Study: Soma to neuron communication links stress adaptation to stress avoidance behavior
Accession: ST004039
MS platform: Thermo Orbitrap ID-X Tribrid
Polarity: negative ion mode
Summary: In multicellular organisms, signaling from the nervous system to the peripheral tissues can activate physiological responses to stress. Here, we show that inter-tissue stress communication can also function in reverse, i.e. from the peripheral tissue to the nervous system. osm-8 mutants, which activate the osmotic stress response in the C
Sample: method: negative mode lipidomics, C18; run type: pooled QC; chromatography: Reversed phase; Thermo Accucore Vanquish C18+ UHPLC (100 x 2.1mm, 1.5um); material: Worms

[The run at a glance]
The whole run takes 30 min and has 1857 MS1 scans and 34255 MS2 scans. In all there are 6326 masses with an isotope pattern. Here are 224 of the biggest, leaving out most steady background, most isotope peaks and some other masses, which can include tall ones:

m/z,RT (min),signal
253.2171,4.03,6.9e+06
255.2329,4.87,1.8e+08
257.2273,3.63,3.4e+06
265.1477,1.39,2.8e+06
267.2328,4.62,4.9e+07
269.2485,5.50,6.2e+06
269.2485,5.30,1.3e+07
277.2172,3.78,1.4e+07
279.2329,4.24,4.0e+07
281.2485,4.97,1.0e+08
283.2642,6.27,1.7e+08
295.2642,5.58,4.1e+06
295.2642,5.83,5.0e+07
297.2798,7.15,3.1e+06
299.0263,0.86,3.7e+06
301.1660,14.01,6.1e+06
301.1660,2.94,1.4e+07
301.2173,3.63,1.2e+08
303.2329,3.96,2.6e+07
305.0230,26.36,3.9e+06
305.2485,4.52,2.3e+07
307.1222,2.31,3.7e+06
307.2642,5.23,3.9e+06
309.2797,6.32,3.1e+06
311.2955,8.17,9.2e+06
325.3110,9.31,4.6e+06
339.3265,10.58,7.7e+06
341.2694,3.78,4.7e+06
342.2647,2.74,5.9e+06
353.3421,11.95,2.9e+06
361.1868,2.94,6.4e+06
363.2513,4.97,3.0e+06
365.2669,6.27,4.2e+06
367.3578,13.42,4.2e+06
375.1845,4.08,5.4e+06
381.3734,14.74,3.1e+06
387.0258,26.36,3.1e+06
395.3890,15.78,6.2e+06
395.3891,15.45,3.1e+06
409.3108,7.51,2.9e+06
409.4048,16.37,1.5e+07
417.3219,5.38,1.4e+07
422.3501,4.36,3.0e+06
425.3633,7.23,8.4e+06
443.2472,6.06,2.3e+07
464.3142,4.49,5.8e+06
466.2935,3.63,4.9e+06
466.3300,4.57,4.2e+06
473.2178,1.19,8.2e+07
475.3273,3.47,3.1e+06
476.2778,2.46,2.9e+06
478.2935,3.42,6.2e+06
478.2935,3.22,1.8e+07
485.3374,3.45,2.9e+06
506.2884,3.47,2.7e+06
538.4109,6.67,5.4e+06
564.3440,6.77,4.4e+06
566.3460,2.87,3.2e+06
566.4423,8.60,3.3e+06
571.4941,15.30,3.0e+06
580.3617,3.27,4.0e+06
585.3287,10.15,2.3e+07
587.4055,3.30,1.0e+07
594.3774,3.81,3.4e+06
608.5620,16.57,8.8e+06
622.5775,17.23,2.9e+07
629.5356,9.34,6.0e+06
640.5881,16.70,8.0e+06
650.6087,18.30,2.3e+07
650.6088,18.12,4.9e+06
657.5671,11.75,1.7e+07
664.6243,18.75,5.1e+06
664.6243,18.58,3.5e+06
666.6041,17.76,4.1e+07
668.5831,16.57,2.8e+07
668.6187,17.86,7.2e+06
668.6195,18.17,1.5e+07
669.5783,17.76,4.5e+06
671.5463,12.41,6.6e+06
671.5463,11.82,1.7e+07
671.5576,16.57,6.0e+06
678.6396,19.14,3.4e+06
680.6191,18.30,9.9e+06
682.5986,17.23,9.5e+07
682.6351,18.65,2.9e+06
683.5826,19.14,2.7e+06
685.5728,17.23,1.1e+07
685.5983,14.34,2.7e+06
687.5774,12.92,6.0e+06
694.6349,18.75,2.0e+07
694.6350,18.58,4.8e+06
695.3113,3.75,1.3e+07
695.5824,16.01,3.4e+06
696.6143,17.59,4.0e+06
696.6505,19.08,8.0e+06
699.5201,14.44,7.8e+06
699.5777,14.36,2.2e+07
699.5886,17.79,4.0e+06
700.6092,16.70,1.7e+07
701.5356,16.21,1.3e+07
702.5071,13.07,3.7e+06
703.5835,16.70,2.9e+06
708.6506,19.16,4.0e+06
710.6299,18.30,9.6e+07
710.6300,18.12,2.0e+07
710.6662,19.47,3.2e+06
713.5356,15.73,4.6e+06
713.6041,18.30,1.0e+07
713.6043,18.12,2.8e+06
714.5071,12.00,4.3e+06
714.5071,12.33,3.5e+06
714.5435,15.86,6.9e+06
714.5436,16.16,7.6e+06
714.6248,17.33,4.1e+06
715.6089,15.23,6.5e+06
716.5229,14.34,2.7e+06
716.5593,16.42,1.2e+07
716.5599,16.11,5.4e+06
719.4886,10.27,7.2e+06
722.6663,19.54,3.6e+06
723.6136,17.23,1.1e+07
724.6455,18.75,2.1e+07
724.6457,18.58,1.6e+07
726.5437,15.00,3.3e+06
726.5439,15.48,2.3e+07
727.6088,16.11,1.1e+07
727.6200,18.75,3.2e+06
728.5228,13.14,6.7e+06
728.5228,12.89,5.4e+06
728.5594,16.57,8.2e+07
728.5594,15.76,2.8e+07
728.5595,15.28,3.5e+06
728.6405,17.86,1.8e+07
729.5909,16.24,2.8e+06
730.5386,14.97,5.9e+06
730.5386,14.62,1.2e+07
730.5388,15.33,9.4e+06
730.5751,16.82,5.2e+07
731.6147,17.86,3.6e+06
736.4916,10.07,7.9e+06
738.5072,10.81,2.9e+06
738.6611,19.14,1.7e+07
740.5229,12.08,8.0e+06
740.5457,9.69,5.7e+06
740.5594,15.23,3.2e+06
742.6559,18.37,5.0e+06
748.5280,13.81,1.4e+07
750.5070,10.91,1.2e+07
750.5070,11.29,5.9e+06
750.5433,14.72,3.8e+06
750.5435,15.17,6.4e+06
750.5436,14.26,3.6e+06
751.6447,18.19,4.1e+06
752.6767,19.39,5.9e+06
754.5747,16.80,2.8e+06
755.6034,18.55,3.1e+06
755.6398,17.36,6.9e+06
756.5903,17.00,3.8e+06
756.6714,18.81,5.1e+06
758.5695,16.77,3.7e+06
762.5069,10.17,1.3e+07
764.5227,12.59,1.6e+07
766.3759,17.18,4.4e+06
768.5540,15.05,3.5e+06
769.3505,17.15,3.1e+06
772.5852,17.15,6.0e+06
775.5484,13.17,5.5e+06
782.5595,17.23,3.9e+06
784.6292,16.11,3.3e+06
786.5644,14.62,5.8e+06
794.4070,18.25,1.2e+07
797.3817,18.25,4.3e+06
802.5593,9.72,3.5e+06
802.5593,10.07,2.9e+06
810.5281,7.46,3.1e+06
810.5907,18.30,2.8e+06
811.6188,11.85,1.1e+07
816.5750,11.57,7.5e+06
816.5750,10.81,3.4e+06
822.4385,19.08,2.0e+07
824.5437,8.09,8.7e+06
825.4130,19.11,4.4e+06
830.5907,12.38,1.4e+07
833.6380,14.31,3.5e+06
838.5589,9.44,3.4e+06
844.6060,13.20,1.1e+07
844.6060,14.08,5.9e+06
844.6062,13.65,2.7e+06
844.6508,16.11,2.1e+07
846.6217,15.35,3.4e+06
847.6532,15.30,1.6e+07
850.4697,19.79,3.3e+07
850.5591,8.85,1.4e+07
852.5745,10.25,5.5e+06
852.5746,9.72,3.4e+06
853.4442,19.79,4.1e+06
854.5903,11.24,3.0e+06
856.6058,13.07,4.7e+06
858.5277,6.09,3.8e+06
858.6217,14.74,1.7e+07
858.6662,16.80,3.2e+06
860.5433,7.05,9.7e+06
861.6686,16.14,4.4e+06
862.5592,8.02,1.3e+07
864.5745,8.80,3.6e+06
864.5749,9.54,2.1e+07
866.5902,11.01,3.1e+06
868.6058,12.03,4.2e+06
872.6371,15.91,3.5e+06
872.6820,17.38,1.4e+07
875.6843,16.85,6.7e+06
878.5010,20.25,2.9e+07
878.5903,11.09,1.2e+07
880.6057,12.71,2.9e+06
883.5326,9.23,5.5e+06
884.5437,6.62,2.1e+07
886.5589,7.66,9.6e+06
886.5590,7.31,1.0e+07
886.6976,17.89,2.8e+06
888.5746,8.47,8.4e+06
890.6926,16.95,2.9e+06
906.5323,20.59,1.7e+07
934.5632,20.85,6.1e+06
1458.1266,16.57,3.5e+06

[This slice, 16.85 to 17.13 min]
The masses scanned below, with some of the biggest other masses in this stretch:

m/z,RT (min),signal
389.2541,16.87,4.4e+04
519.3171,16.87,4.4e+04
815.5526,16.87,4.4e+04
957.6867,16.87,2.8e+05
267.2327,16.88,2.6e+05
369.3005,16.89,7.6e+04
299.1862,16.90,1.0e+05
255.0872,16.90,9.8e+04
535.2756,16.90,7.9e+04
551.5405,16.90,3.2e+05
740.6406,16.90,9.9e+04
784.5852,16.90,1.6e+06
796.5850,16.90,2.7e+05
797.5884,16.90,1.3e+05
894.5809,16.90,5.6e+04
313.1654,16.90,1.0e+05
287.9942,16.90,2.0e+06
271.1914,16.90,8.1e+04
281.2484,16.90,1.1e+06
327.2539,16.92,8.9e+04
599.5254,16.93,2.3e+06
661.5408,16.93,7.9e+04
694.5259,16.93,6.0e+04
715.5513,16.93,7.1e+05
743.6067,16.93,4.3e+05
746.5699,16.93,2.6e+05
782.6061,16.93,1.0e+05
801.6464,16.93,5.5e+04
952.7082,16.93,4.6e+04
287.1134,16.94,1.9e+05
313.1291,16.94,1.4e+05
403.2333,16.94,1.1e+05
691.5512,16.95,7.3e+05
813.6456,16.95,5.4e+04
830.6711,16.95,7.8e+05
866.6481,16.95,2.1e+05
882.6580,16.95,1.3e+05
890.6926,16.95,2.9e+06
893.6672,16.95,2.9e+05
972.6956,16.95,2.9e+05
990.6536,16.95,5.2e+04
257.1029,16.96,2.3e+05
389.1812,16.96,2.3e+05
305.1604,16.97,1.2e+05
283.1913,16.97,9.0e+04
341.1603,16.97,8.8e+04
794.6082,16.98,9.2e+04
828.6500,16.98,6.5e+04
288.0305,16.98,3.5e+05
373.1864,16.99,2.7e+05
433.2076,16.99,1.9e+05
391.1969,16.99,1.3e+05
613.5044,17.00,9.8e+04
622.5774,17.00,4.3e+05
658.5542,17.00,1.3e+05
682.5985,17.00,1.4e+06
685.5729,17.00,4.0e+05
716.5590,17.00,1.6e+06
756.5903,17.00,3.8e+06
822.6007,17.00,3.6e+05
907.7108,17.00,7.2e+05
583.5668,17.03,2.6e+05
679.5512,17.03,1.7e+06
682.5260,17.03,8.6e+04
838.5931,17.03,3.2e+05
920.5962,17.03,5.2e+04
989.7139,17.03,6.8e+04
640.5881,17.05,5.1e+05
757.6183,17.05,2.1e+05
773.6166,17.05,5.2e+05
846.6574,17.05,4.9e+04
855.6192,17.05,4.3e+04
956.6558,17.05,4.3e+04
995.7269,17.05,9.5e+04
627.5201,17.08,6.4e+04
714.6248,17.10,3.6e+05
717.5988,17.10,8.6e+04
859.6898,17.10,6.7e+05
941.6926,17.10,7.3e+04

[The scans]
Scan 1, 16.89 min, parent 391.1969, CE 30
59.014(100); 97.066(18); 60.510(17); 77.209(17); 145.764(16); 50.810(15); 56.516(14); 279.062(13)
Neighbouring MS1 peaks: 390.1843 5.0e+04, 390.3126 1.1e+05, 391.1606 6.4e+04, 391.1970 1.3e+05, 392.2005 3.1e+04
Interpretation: Fragments: 97.066 C6H9O-, 59.014 C2H3O2-. Best ion formula, uncertain: C18H31O9-. (p = 0.90) The spectrum may be mixed.

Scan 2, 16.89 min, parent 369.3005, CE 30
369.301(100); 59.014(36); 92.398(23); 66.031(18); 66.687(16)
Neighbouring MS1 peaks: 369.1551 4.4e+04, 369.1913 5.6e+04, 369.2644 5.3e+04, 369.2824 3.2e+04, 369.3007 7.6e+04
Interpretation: The ion is C22H41O4-. A better scan would help confirm this. The spectrum may be mixed.

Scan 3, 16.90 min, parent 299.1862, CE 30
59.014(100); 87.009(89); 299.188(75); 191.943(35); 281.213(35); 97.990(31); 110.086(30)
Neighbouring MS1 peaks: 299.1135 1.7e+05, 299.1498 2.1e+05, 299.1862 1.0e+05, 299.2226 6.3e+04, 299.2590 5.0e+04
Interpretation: The ion is C16H27O5-. A better scan would help confirm this. (p = 0.91) The spectrum may be mixed.

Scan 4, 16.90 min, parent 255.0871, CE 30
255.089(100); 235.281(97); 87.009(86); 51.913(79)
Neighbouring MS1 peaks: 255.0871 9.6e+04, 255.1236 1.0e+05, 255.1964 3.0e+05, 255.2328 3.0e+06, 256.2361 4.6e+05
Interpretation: Best ion formula, uncertain: C12H15O6-. The spectrum may be mixed.

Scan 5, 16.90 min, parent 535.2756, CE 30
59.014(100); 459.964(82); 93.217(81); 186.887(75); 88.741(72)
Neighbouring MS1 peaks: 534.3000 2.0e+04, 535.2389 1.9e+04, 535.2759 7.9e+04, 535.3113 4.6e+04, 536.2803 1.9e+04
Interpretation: Best ion formula, uncertain: C25H43O12-. This ion alone may not settle the call. Some main peaks are unassigned, so the spectrum may be mixed.

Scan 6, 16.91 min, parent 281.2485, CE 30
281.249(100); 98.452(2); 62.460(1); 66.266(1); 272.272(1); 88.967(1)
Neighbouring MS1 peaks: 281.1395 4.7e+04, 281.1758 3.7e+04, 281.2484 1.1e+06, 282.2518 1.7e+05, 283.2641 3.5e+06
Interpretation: The ion is C18H33O2-. Possibly formed in the source.

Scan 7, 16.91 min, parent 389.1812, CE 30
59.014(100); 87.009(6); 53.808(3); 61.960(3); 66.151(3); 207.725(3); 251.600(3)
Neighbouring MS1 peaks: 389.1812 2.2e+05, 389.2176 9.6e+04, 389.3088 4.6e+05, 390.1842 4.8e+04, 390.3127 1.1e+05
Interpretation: The ion is C18H29O9-. (p = 0.91) The spectrum may be mixed.

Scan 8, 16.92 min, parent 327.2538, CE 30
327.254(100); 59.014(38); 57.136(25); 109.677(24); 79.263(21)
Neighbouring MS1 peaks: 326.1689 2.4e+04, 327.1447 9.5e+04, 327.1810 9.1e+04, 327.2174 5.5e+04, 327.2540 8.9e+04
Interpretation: The ion is C19H35O4-. A better scan would help confirm this. The spectrum may be mixed.

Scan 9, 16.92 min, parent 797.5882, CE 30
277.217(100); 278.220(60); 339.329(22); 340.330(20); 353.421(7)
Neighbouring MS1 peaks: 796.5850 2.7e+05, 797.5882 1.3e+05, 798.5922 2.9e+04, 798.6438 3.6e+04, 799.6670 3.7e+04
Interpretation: The ion is C45H83NO8P-. The selected precursor is its M+1 isotope peak.

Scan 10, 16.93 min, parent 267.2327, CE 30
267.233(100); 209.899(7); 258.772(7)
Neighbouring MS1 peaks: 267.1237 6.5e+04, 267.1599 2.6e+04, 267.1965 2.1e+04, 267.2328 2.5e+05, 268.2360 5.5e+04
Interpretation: The ion is C17H31O2-. A better scan would help confirm this.

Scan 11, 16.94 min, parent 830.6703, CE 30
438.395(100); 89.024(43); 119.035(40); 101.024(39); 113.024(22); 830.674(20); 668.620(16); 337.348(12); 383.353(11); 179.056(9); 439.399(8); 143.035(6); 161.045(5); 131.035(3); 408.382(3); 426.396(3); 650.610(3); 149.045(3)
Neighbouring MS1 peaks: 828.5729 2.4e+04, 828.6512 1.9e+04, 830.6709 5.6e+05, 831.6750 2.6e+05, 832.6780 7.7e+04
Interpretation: Fragments: 438.395 C27H52NO3-, 89.024 C3H5O3-. [M-H]- of HexCer 41:0;O4, C47H93NO10. (p = 0.97)

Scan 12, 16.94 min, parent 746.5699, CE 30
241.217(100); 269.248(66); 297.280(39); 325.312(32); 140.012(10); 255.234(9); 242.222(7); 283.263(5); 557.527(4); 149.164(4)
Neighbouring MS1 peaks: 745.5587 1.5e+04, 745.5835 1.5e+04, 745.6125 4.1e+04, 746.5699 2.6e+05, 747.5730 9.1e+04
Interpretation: [M-H]- of PE 36:0, C41H82NO8P (rule-based lipid annotation).

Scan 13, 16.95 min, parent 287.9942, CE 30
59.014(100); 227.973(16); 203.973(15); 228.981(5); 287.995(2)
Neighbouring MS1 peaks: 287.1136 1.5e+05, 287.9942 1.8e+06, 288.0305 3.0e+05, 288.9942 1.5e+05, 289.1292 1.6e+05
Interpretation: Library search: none. Formula: undetermined. Mass differences fit C2H4O2 to 227.973.

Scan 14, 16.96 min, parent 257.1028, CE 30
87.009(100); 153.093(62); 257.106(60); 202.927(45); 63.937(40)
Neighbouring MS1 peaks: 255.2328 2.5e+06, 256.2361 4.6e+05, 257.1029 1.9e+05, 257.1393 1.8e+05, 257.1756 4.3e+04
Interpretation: Best ion formula, uncertain: C12H17O6-. The spectrum may be mixed.

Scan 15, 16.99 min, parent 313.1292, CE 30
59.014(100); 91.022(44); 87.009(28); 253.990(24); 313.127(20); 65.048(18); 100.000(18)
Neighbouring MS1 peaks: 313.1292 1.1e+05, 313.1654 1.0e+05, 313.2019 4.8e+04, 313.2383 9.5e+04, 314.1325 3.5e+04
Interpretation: The ion is C15H21O7-. This ion alone may not settle the call. (p = 0.91)

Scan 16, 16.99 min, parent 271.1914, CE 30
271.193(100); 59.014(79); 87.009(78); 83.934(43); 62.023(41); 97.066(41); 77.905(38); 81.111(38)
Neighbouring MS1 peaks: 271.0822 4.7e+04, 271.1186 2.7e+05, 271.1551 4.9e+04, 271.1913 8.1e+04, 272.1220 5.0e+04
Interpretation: Assigned product ions: 97.066 C6H9O-, 87.009 C3H3O3-, 59.014 C2H3O2-. The ion is C15H27O4-. (p = 0.98)

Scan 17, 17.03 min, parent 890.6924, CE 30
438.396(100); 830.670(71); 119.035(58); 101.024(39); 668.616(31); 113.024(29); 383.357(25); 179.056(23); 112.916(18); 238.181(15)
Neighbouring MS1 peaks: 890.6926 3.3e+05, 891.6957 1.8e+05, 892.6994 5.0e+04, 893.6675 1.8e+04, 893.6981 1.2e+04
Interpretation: Likely formula C47H93NO10 ([M+CH3COO]-, ion C49H96NO12-). (p = 0.97)

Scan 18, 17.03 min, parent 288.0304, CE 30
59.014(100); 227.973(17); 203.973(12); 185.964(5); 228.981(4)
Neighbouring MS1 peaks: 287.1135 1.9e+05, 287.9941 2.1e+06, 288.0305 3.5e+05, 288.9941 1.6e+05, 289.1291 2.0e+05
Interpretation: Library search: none. Candidate ion formulas, none certain: C7H15NO7PS-, score 0.09. The spectrum may be mixed.

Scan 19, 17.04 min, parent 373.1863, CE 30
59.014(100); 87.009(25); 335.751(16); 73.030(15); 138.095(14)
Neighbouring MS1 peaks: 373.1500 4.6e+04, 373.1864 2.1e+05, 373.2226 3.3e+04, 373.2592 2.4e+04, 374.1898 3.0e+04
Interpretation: Best ion formula, uncertain: C18H29O8-. (p = 0.88)

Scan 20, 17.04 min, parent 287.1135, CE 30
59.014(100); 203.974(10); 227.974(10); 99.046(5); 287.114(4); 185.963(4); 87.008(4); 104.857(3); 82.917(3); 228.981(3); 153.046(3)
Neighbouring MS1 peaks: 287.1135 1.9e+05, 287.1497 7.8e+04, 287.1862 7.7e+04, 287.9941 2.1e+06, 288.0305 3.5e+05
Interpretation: Assigned product ions: 99.046 C5H7O2-, 59.014 C2H3O2-. Best ion formula, uncertain: C13H19O7-. (p = 0.56)

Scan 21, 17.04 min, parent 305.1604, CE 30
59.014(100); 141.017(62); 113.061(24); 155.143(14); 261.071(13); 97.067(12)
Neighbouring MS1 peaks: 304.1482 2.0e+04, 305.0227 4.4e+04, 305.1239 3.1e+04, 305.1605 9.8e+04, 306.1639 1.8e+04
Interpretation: Best ion formula, uncertain: C14H25O7-. A better scan would help confirm this. (p = 0.76) The spectrum may be mixed.

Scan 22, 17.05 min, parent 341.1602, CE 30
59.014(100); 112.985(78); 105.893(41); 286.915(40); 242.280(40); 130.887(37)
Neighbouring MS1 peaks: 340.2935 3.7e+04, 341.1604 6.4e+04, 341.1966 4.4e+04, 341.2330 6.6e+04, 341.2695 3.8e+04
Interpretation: Best ion formula, uncertain: C17H25O7-. A better scan would help confirm this. Some main peaks are unassigned, so the spectrum may be mixed. The spectrum may be mixed.

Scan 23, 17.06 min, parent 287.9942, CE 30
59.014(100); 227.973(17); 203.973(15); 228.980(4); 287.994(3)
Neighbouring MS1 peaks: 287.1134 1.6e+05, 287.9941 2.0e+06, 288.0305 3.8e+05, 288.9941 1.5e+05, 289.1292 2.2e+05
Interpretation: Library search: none. Candidate ion formulas, none certain: C8H8N3O5P2-, score 0.61; C6H11NO8PS-, score 0.15. The first would be C8H9N3O5P2 as [M-H]-. Assuming C8H8N3O5P2-: fragment formulas: 227.973 C6H4N3O3P2-, 59.014 C2H3O2-. Mass differences fit C2H4O2 to 227.973.

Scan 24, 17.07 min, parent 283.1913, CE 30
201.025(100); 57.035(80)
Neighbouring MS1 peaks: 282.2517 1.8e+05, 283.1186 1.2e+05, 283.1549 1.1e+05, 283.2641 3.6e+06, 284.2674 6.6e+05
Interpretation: The ion is C16H27O4-. A better scan would help confirm this. The spectrum may be mixed.

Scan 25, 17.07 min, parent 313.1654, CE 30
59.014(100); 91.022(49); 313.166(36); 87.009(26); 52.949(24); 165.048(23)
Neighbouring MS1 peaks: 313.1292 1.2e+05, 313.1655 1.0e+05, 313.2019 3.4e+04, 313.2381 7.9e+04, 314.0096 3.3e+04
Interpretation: Best ion formula, uncertain: C16H25O6-. (p = 0.82) The spectrum may be mixed.

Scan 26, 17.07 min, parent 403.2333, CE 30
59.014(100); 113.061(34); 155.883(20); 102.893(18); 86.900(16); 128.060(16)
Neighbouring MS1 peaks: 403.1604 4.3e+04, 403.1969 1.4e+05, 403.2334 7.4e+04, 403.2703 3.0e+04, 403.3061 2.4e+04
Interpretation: Assigned ions: 113.061 C6H9O2-, 59.014 C2H3O2-. Best ion formula, uncertain: C20H35O8-. (p = 0.86) The spectrum may be mixed.

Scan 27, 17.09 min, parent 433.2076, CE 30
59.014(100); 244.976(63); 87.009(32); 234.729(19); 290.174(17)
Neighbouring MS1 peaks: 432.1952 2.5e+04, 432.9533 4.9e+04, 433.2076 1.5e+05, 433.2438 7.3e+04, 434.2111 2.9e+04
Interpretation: Best ion formula, uncertain: C20H33O10-. (p = 0.57) The spectrum may be mixed.

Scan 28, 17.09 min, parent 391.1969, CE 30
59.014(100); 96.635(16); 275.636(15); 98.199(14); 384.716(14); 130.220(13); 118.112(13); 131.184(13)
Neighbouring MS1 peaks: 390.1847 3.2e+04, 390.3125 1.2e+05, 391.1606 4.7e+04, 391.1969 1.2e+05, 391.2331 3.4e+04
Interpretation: Best ion formula, uncertain: C18H31O9-. (p = 0.85) The spectrum may be mixed.

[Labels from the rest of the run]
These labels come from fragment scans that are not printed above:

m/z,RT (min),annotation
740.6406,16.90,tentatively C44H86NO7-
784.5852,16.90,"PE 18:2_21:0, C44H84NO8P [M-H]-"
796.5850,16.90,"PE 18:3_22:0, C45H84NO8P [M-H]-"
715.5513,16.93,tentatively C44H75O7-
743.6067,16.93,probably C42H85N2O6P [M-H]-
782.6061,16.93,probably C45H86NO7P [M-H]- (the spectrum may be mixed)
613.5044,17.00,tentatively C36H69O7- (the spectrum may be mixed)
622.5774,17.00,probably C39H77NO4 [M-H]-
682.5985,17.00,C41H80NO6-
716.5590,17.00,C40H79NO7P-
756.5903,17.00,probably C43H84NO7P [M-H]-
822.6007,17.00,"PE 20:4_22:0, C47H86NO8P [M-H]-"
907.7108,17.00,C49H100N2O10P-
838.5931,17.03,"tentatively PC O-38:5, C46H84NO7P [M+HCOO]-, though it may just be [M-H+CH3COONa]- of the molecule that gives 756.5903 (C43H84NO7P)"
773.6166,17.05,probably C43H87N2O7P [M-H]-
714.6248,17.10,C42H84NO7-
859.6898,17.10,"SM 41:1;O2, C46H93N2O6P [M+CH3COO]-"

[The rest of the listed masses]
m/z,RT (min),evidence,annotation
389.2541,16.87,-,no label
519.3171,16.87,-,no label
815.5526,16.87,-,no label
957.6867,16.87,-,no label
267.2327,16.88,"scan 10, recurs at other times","probably C17H31O2- (perhaps background, or a peak's tail)"
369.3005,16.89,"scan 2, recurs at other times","probably C22H41O4- (the spectrum may be mixed) (perhaps background, or a peak's tail)"
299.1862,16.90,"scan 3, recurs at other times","probably C16H27O5- (the spectrum may be mixed) (perhaps background, or a peak's tail)"
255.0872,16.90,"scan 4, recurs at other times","tentatively C12H15O6- (the spectrum may be mixed) (perhaps background, or a peak's tail)"
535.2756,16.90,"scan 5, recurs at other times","tentatively C25H43O12- (the spectrum may be mixed) (perhaps background, or a peak's tail)"
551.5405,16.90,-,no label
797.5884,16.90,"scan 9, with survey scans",probably an isotope peak of 796.5850
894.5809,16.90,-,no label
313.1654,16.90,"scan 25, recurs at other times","tentatively C16H25O6- (the spectrum may be mixed) (perhaps background, or a peak's tail)"
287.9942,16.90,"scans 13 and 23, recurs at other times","no label (perhaps background, or a peak's tail)"
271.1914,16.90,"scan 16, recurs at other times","C15H27O4- (perhaps background, or a peak's tail)"
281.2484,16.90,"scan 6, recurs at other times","probably C18H33O2- (perhaps background, or a peak's tail)"
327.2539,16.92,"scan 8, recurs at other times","probably C19H35O4- (the spectrum may be mixed) (perhaps background, or a peak's tail)"
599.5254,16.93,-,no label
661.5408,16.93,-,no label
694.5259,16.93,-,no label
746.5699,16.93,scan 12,"PE 36:0, C41H82NO8P [M-H]-"
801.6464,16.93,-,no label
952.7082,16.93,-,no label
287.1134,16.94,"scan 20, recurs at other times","tentatively C13H19O7- (perhaps background, or a peak's tail)"
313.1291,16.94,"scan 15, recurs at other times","probably C15H21O7- (perhaps background, or a peak's tail)"
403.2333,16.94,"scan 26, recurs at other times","tentatively C20H35O8- (the spectrum may be mixed) (perhaps background, or a peak's tail)"
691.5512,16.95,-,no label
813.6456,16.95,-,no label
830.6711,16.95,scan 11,"HexCer 41:0;O4, C47H93NO10 [M-H]-"
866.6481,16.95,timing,probably [M+Cl]- of the molecule that gives 830.6711 (HexCer 41:0;O4)
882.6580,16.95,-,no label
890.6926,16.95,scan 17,probably C47H93NO10 [M+CH3COO]-
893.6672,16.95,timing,probably [M+NO3]- of the molecule that gives 830.6711 (HexCer 41:0;O4)
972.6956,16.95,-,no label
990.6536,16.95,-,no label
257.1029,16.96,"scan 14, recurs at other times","tentatively C12H17O6- (the spectrum may be mixed) (perhaps background, or a peak's tail)"
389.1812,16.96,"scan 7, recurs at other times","C18H29O9- (the spectrum may be mixed) (perhaps background, or a peak's tail)"
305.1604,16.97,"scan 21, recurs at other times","tentatively C14H25O7- (the spectrum may be mixed) (perhaps background, or a peak's tail)"
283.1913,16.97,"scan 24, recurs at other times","probably C16H27O4- (the spectrum may be mixed) (perhaps background, or a peak's tail)"
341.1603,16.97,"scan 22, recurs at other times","tentatively C17H25O7- (the spectrum may be mixed) (perhaps background, or a peak's tail)"
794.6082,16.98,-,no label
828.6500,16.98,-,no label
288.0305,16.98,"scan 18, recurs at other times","no label (perhaps background, or a peak's tail)"
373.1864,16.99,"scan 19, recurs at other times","tentatively C18H29O8- (perhaps background, or a peak's tail)"
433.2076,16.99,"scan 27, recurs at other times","tentatively C20H33O10- (the spectrum may be mixed) (perhaps background, or a peak's tail)"
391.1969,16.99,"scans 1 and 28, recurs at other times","tentatively C18H31O9- (the spectrum may be mixed) (perhaps background, or a peak's tail)"
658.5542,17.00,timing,probably [M+Cl]- of the molecule that gives 622.5774 (C39H77NO4)
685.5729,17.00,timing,probably [M+NO3]- of the molecule that gives 622.5774 (C39H77NO4)
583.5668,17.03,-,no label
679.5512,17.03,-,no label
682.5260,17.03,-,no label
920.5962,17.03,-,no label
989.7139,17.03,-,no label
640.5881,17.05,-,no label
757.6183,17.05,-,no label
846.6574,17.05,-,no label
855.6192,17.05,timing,probably [M-H+CH3COONa]- of the molecule that gives 773.6166 (C43H87N2O7P)
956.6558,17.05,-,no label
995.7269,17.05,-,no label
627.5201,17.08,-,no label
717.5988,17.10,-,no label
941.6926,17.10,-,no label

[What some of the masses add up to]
- At 16.95 min, 3 masses probably come from one molecule, HexCer 41:0;O4 (C47H93NO10): 830.6711 [M-H]-, 866.6481 [M+Cl]- and 893.6672 [M+NO3]-.
- At 17.00 min, 3 masses probably come from one molecule, C39H77NO4: 622.5774 [M-H]-, 658.5542 [M+Cl]- and 685.5729 [M+NO3]-.
- At 17.05 min, 2 masses probably come from one molecule, C43H87N2O7P: 773.6166 [M-H]- and 855.6192 [M-H+CH3COONa]-.